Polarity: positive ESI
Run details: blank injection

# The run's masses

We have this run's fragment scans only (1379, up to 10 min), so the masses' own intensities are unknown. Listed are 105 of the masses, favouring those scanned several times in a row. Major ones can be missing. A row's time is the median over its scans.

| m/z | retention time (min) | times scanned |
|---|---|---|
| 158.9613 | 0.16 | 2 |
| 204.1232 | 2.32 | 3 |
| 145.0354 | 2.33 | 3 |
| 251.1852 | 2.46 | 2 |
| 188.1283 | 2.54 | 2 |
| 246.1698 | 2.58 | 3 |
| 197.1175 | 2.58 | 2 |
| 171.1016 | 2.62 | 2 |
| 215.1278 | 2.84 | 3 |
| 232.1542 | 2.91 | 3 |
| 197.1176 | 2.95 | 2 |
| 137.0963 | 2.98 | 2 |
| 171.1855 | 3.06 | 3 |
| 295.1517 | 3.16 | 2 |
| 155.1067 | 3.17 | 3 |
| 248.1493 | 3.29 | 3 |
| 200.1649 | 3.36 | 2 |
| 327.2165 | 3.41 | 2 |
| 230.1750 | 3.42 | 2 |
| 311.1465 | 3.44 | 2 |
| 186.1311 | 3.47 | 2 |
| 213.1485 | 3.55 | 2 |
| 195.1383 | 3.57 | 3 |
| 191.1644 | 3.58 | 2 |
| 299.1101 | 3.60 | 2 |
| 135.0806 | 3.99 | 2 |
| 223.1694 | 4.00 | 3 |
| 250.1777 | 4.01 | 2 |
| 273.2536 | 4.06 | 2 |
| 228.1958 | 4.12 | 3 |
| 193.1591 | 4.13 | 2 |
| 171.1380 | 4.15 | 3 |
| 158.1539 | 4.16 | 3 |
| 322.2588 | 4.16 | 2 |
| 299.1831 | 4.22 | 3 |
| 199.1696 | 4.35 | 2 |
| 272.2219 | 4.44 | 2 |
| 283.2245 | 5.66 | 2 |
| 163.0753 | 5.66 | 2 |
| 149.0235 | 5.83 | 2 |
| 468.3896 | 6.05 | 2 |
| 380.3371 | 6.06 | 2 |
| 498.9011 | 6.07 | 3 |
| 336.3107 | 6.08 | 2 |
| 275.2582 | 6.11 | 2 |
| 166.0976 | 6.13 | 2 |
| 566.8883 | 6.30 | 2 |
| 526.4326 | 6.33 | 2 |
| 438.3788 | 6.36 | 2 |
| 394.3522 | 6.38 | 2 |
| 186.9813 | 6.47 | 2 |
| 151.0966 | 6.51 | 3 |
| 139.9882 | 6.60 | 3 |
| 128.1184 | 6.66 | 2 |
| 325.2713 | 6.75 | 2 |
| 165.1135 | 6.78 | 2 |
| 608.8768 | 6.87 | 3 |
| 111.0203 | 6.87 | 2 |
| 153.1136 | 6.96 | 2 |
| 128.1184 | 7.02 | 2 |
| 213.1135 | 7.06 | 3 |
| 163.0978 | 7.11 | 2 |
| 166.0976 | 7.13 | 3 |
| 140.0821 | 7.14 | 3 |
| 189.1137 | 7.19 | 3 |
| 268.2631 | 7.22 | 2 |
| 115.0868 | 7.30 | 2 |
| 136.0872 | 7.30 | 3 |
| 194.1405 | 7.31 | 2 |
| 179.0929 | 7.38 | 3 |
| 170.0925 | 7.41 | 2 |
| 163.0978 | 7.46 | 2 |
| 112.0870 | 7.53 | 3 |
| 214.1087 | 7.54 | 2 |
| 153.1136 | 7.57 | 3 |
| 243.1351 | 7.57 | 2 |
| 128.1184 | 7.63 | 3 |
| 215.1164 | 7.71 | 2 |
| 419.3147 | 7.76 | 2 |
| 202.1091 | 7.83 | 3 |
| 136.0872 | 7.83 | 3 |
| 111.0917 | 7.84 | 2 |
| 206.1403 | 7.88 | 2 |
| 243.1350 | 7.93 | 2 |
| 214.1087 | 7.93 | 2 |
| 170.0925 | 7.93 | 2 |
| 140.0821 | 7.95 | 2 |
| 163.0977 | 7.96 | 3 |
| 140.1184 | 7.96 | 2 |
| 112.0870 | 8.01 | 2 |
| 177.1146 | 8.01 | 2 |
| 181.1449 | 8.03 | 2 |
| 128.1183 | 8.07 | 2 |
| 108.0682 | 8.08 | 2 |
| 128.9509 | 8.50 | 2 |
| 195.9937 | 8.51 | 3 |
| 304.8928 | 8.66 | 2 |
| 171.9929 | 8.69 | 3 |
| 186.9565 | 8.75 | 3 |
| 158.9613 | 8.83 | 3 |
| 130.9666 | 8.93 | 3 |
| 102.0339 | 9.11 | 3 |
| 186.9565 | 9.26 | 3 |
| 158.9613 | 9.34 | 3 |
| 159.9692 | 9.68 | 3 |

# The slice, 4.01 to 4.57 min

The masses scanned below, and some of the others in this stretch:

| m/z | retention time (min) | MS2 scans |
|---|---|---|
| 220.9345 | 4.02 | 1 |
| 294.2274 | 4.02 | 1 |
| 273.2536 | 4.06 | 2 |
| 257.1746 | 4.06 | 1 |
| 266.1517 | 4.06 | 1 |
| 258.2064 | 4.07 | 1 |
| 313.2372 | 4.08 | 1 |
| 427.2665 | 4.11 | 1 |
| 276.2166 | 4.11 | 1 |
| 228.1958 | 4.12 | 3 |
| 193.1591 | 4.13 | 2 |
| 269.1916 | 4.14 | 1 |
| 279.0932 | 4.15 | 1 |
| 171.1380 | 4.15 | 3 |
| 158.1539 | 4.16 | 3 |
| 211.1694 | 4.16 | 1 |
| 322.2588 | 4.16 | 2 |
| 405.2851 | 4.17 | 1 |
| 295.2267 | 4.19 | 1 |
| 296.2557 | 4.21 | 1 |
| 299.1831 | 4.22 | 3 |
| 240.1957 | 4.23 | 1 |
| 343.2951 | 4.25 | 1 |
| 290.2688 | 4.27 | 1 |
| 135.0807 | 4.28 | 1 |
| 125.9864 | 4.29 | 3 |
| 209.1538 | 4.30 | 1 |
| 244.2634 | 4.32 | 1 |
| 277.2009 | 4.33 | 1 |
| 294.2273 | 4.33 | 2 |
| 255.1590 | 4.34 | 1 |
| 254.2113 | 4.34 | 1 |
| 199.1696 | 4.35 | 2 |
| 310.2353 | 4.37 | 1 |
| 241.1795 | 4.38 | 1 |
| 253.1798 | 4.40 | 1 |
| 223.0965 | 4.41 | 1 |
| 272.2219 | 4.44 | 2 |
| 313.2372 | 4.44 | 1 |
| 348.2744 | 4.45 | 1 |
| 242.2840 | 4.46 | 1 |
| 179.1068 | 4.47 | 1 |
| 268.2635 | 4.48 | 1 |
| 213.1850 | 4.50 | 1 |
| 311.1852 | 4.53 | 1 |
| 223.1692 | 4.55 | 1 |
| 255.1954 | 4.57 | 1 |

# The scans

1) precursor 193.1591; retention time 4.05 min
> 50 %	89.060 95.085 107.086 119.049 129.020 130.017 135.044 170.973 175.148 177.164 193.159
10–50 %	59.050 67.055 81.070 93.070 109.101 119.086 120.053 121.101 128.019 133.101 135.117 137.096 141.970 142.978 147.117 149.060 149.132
Ion formula C13H21O+; adduct and structure open.
Peak formulas, by exact mass:
  59.050 C3H7O+
  67.055 C5H7+
  81.070 C6H9+
  93.070 C7H9+
  95.085 C7H11+ loss of C6H10O
  107.086 C8H11+ loss of C5H10O
  109.101 C8H13+ loss of C5H8O
  119.086 C9H11+ loss of C4H10O
  121.101 C9H13+ loss of C4H8O
  133.101 C10H13+ loss of C3H8O
  135.117 C10H15+ loss of C3H6O
  137.096 C9H13O+ loss of C4H8
  147.117 C11H15+ loss of C2H6O
  149.132 C11H17+ loss of C2H4O
  175.148 C13H19+ loss of H2O
  193.159 precursor

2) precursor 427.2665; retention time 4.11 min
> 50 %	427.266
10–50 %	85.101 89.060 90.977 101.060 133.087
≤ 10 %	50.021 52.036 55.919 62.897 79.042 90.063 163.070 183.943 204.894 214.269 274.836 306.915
Ion formula C21H40NaO7+; adduct and structure open. This ion alone may not settle the call.

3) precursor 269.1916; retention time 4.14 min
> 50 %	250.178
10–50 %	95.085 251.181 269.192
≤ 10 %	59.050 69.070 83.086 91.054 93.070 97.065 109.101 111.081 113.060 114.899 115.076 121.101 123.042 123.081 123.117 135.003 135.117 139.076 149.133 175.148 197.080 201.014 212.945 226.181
By mass alone: 135.117 C10H15+, 123.081 C8H11O+, 121.101 C9H13+, 111.081 C7H11O+, 109.101 C8H13+, 95.085 C7H11+, 93.070 C7H9+, 83.086 C6H11+.

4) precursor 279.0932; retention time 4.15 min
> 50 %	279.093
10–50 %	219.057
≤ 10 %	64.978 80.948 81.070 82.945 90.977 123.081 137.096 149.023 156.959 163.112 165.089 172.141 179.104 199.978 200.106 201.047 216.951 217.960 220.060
Ion formula probably C18H16OP+.

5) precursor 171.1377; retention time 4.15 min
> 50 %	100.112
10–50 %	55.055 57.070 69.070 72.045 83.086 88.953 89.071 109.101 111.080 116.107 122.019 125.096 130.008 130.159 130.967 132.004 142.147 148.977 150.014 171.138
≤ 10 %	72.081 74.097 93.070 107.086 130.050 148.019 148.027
Ion C10H19O2+, likely [M+H]+ of C10H18O2; structure open. Much of the strong signal is not assigned to this ion.

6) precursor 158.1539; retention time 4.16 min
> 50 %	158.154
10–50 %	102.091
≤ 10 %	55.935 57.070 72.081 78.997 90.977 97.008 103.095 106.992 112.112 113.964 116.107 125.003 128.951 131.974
Ion formula C9H20NO+; adduct and structure open.
Peak formulas, by exact mass:
  57.070 C4H9+
  102.091 C5H12NO+ loss of C4H8
  116.107 C6H14NO+ loss of C3H6
  158.154 precursor

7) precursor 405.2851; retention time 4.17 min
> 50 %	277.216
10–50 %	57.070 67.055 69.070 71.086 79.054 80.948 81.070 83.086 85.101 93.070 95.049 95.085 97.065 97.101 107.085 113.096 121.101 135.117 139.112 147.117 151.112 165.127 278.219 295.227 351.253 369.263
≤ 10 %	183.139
A weak lead: MG 18:1;O3, C21H40O7, [M+H]+.
Peak formulas, by exact mass:
  57.070 C4H9+
  67.055 C5H7+
  69.070 C5H9+
  71.086 C5H11+
  79.054 C6H7+
  81.070 C6H9+
  83.086 C6H11+
  85.101 C6H13+
  93.070 C7H9+
  95.049 C6H7O+
  95.085 C7H11+
  97.065 C6H9O+
  97.101 C7H13+
  107.085 C8H11+
  113.096 C7H13O+
  121.101 C9H13+
  135.117 C10H15+
  139.112 C9H15O+
  147.117 C11H15+
  151.112 C10H15O+
  165.127 C11H17O+
  183.139 C11H19O2+
  277.216 C18H29O2+
  295.227 C18H31O3+
  351.253 C21H35O4+ loss of 3 H2O
  369.263 C21H37O5+ loss of 2 H2O

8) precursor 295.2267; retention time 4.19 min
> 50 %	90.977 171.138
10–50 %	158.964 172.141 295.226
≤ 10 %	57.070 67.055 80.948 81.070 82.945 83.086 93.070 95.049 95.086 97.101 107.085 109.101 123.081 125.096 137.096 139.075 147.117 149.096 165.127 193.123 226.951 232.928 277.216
Ion formula C18H31O3+; adduct and structure open. Much of the strong signal is not assigned to this ion.

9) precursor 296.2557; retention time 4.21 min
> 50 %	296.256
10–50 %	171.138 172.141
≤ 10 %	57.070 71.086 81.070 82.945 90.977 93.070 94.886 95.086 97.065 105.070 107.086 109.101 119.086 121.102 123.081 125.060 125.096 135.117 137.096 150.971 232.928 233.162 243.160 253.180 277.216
Ion formula probably C16H35NNaO2+. This ion alone may not settle the call.

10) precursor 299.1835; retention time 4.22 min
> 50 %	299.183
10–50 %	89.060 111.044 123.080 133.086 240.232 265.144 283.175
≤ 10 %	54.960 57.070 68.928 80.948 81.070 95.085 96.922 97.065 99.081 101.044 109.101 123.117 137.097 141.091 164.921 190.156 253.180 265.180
Ion C14H28NaO5+, likely [M+Na]+ of C14H28O5; structure open. This ion alone may not settle the call.
Peak formulas, by exact mass:
  57.070 C4H9+
  81.070 C6H9+
  89.060 C4H9O2+
  95.085 C7H11+
  97.065 C6H9O+
  99.081 C6H11O+
  109.101 C8H13+
  111.044 C6H7O2+
  123.080 C8H11O+
  123.117 C9H15+
  133.086 C6H13O3+
  137.097 C9H13O+
  141.091 C8H13O2+
  299.183 precursor

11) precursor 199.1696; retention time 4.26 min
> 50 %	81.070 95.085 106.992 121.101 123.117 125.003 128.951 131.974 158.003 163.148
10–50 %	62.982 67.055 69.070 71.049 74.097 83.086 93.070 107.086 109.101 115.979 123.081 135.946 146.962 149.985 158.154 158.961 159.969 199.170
Ion C12H23O2+, likely [M+H]+ of C12H22O2; structure open. Much of the strong signal is not assigned to this ion.

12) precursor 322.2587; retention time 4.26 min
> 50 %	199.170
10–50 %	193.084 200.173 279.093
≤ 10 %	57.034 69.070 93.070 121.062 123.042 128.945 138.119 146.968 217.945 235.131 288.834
Ion formula probably C16H36NO5+. This ion alone may not settle the call. Much of the strong signal is not assigned to this ion.

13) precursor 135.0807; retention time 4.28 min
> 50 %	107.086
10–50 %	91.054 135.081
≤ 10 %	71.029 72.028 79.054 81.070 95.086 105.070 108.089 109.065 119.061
Ion C9H11O+, likely [M+H]+ of C9H10O; structure open.
Possible structures for C9H10O [M+H]+ (probability):
  3,4-Dimethylbenzaldehyde, Cc1ccc(C=O)cc1C: 0.15
  2,4-Dimethylbenzaldehyde, Cc1ccc(C=O)c(C)c1: 0.07
  3,5-Dimethylbenzaldehyde, Cc1cc(C)cc(C=O)c1: 0.04
  none of these: 0.74
Peak formulas, by exact mass:
  79.054 C6H7+ loss of C3H4O
  91.054 C7H7+ loss of C2H4O
  105.070 C8H9+ loss of CH2O
  107.086 C8H11+ loss of CO
  109.065 C7H9O+ loss of C2H2
  135.081 precursor

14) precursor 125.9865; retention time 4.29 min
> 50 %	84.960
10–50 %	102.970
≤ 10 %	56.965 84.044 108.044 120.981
Likely calcium adduct ion: CaC3H4NO2+.

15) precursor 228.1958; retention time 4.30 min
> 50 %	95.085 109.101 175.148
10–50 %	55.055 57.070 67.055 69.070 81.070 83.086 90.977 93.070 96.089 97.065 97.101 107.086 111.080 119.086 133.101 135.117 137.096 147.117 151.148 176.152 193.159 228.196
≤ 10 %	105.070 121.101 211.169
Ion formula C13H26NO2+; adduct and structure open. Class: Fatty Acyls.
Peak formulas, by exact mass:
  55.055 C4H7+
  57.070 C4H9+
  67.055 C5H7+
  69.070 C5H9+
  81.070 C6H9+
  83.086 C6H11+
  93.070 C7H9+
  95.085 C7H11+
  97.065 C6H9O+
  97.101 C7H13+
  105.070 C8H9+
  107.086 C8H11+
  109.101 C8H13+
  111.080 C7H11O+
  119.086 C9H11+
  121.101 C9H13+
  133.101 C10H13+
  135.117 C10H15+
  147.117 C11H15+
  151.148 C11H19+ loss of C2H7NO2
  175.148 C13H19+ loss of 2 H2O + NH3
  193.159 C13H21O+ loss of H2O + NH3
  211.169 C13H23O2+ loss of NH3
  228.196 precursor

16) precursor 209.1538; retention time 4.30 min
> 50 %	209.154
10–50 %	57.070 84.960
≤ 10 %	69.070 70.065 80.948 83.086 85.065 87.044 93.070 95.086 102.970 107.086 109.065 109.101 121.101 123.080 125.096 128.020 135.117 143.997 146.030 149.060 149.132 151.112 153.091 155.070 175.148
Losses from the precursor: C4H8 to 153.091, C2H4O2 to 149.132. By mass alone: 151.112 C10H15O+, 149.132 C11H17+, 135.117 C10H15+, 125.096 C8H13O+, 123.080 C8H11O+, 121.101 C9H13+, 109.101 C8H13+, 109.065 C7H9O+, 107.086 C8H11+, 95.086 C7H11+, 93.070 C7H9+, 87.044 C4H7O2+, 85.065 C5H9O+, 83.086 C6H11+, 69.070 C5H9+, 57.070 C4H9+.

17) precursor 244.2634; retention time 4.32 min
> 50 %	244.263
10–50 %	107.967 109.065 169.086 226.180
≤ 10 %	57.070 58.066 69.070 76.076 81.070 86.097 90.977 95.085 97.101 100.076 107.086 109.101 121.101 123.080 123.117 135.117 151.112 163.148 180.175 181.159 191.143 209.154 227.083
Ion formula probably C15H34NO+.

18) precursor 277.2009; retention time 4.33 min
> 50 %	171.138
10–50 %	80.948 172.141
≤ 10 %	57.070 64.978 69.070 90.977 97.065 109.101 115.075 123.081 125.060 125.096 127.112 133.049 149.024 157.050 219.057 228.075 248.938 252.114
[M+H]+ of C14H28O5; best candidate, uncertain: 2-[2-(2-hydroxyethoxy)ethoxy]ethyl octanoate, CCCCCCCC(=O)OCCOCCOCCO. Class: Fatty Acyls.
Possible structures for C14H28O5 [M+H]+ (probability):
  2-[2-(2-hydroxyethoxy)ethoxy]ethyl octanoate, CCCCCCCC(=O)OCCOCCOCCO: 0.61
  none of these: 0.39
Peak formulas, by exact mass:
  57.070 C4H9+
  97.065 C6H9O+
  109.101 C8H13+
  171.138 C10H19O2+

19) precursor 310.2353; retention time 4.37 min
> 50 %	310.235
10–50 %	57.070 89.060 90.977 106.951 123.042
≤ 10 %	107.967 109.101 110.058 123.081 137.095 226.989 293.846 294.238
Ion formula C16H33NNaO3+; adduct and structure open. This ion alone may not settle the call.
Peak formulas, by exact mass:
  57.070 C4H9+
  109.101 C8H13+
  110.058 C4H9NNaO+
  123.042 C5H8NaO2+
  123.081 C8H11O+
  137.095 C9H13O+
  310.235 precursor

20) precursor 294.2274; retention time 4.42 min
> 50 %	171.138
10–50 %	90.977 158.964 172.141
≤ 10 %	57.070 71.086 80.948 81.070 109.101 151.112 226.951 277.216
Appears at about the same time as scan 18, and the two masses fit one molecule, C14H28O5, as [M+H]+ there and [M+NH4]+ here. That would make the ion C14H32NO5+.

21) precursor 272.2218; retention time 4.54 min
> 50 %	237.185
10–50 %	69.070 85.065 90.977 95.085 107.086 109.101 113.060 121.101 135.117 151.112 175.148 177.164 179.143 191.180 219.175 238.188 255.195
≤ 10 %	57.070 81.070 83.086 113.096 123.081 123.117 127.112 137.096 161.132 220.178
Ion formula C15H30NO3+; adduct and structure open.
Peak formulas, by exact mass:
  57.070 C4H9+
  69.070 C5H9+
  81.070 C6H9+
  83.086 C6H11+
  85.065 C5H9O+
  95.085 C7H11+
  107.086 C8H11+
  109.101 C8H13+
  113.060 C6H9O2+
  113.096 C7H13O+
  121.101 C9H13+
  123.081 C8H11O+
  123.117 C9H15+
  127.112 C8H15O+
  135.117 C10H15+
  137.096 C9H13O+
  161.132 C12H17+
  175.148 C13H19+
  177.164 C13H21+
  179.143 C12H19O+
  191.180 C14H23+
  219.175 C15H23O+ loss of 2 H2O + NH3
  237.185 C15H25O2+ loss of H2O + NH3
  255.195 C15H27O3+ loss of NH3

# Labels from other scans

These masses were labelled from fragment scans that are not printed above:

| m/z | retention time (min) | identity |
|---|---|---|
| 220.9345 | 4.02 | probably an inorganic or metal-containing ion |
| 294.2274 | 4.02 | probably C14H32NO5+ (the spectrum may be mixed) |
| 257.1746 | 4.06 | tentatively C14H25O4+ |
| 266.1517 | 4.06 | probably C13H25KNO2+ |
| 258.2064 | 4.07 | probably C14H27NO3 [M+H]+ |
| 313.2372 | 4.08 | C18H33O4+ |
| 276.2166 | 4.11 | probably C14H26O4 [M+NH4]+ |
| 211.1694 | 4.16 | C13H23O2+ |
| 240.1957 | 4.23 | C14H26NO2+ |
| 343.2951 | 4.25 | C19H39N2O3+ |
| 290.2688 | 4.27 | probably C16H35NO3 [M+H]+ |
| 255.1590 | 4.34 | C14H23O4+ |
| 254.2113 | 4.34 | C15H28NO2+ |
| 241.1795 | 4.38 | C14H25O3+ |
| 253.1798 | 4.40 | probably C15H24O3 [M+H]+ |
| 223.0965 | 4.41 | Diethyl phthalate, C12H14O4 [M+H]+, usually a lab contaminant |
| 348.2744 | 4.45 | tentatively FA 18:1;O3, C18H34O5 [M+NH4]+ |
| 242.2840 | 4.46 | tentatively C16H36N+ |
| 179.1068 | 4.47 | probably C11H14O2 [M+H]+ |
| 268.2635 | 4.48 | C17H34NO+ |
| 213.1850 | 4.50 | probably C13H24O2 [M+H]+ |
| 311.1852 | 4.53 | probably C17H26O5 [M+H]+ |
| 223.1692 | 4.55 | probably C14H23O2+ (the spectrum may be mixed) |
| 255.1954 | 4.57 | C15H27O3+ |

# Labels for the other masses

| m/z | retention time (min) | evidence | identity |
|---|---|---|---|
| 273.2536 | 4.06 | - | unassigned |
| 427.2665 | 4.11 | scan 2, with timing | probably [M+Na]+ of the molecule that gives 405.2851 (tentatively MG 18:1;O3) |
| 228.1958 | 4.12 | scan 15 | C13H26NO2+ |
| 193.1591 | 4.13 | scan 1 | C13H21O+ |
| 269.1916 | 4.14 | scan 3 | unassigned |
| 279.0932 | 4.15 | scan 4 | tentatively C18H16OP+ |
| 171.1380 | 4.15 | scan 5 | probably C10H18O2 [M+H]+ (the spectrum may be mixed) |
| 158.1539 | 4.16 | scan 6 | C9H20NO+ |
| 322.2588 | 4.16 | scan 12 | tentatively C16H36NO5+ (the spectrum may be mixed) |
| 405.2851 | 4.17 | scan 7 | tentatively MG 18:1;O3, C21H40O7 [M+H]+ |
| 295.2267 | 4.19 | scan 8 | probably C18H31O3+ (the spectrum may be mixed) |
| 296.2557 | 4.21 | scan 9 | tentatively C16H35NNaO2+ |
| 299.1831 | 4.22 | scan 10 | probably C14H28O5 [M+Na]+ |
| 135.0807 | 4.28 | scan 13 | probably C9H10O [M+H]+ |
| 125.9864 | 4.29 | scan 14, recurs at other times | probably a calcium adduct ion (perhaps background, or a peak's tail) |
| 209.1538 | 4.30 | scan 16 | unassigned |
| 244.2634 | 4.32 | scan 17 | tentatively C15H34NO+ |
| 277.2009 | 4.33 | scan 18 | tentatively 2-[2-(2-hydroxyethoxy)ethoxy]ethyl octanoate, C14H28O5 [M+H]+, usually a lab contaminant |
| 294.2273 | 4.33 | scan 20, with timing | probably [M+NH4]+ of the molecule that gives 277.2009 (tentatively 2-[2-(2-hydroxyethoxy)ethoxy]ethyl octanoate), usually a lab contaminant |
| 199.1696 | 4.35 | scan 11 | probably C12H22O2 [M+H]+ (the spectrum may be mixed) |
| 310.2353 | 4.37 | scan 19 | probably C16H33NNaO3+ |
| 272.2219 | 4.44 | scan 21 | C15H30NO3+ |
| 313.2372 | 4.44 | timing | probably [M+H-H2O]+ of the molecule that gives 348.2744 (tentatively FA 18:1;O3) |

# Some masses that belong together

- At 4.17 min, 2 masses probably come from one molecule, tentatively MG 18:1;O3 (C21H40O7): 405.2851 [M+H]+ and 427.2665 [M+Na]+.
- At 4.33 min, 2 masses probably come from one molecule, tentatively 2-[2-(2-hydroxyethoxy)ethoxy]ethyl octanoate (C14H28O5), usually a lab contaminant: 277.2009 [M+H]+ and 294.2273 [M+NH4]+.
- At 4.45 min, 2 masses probably come from one molecule, tentatively FA 18:1;O3 (C18H34O5): 348.2744 [M+NH4]+ and 313.2372 [M+H-H2O]+.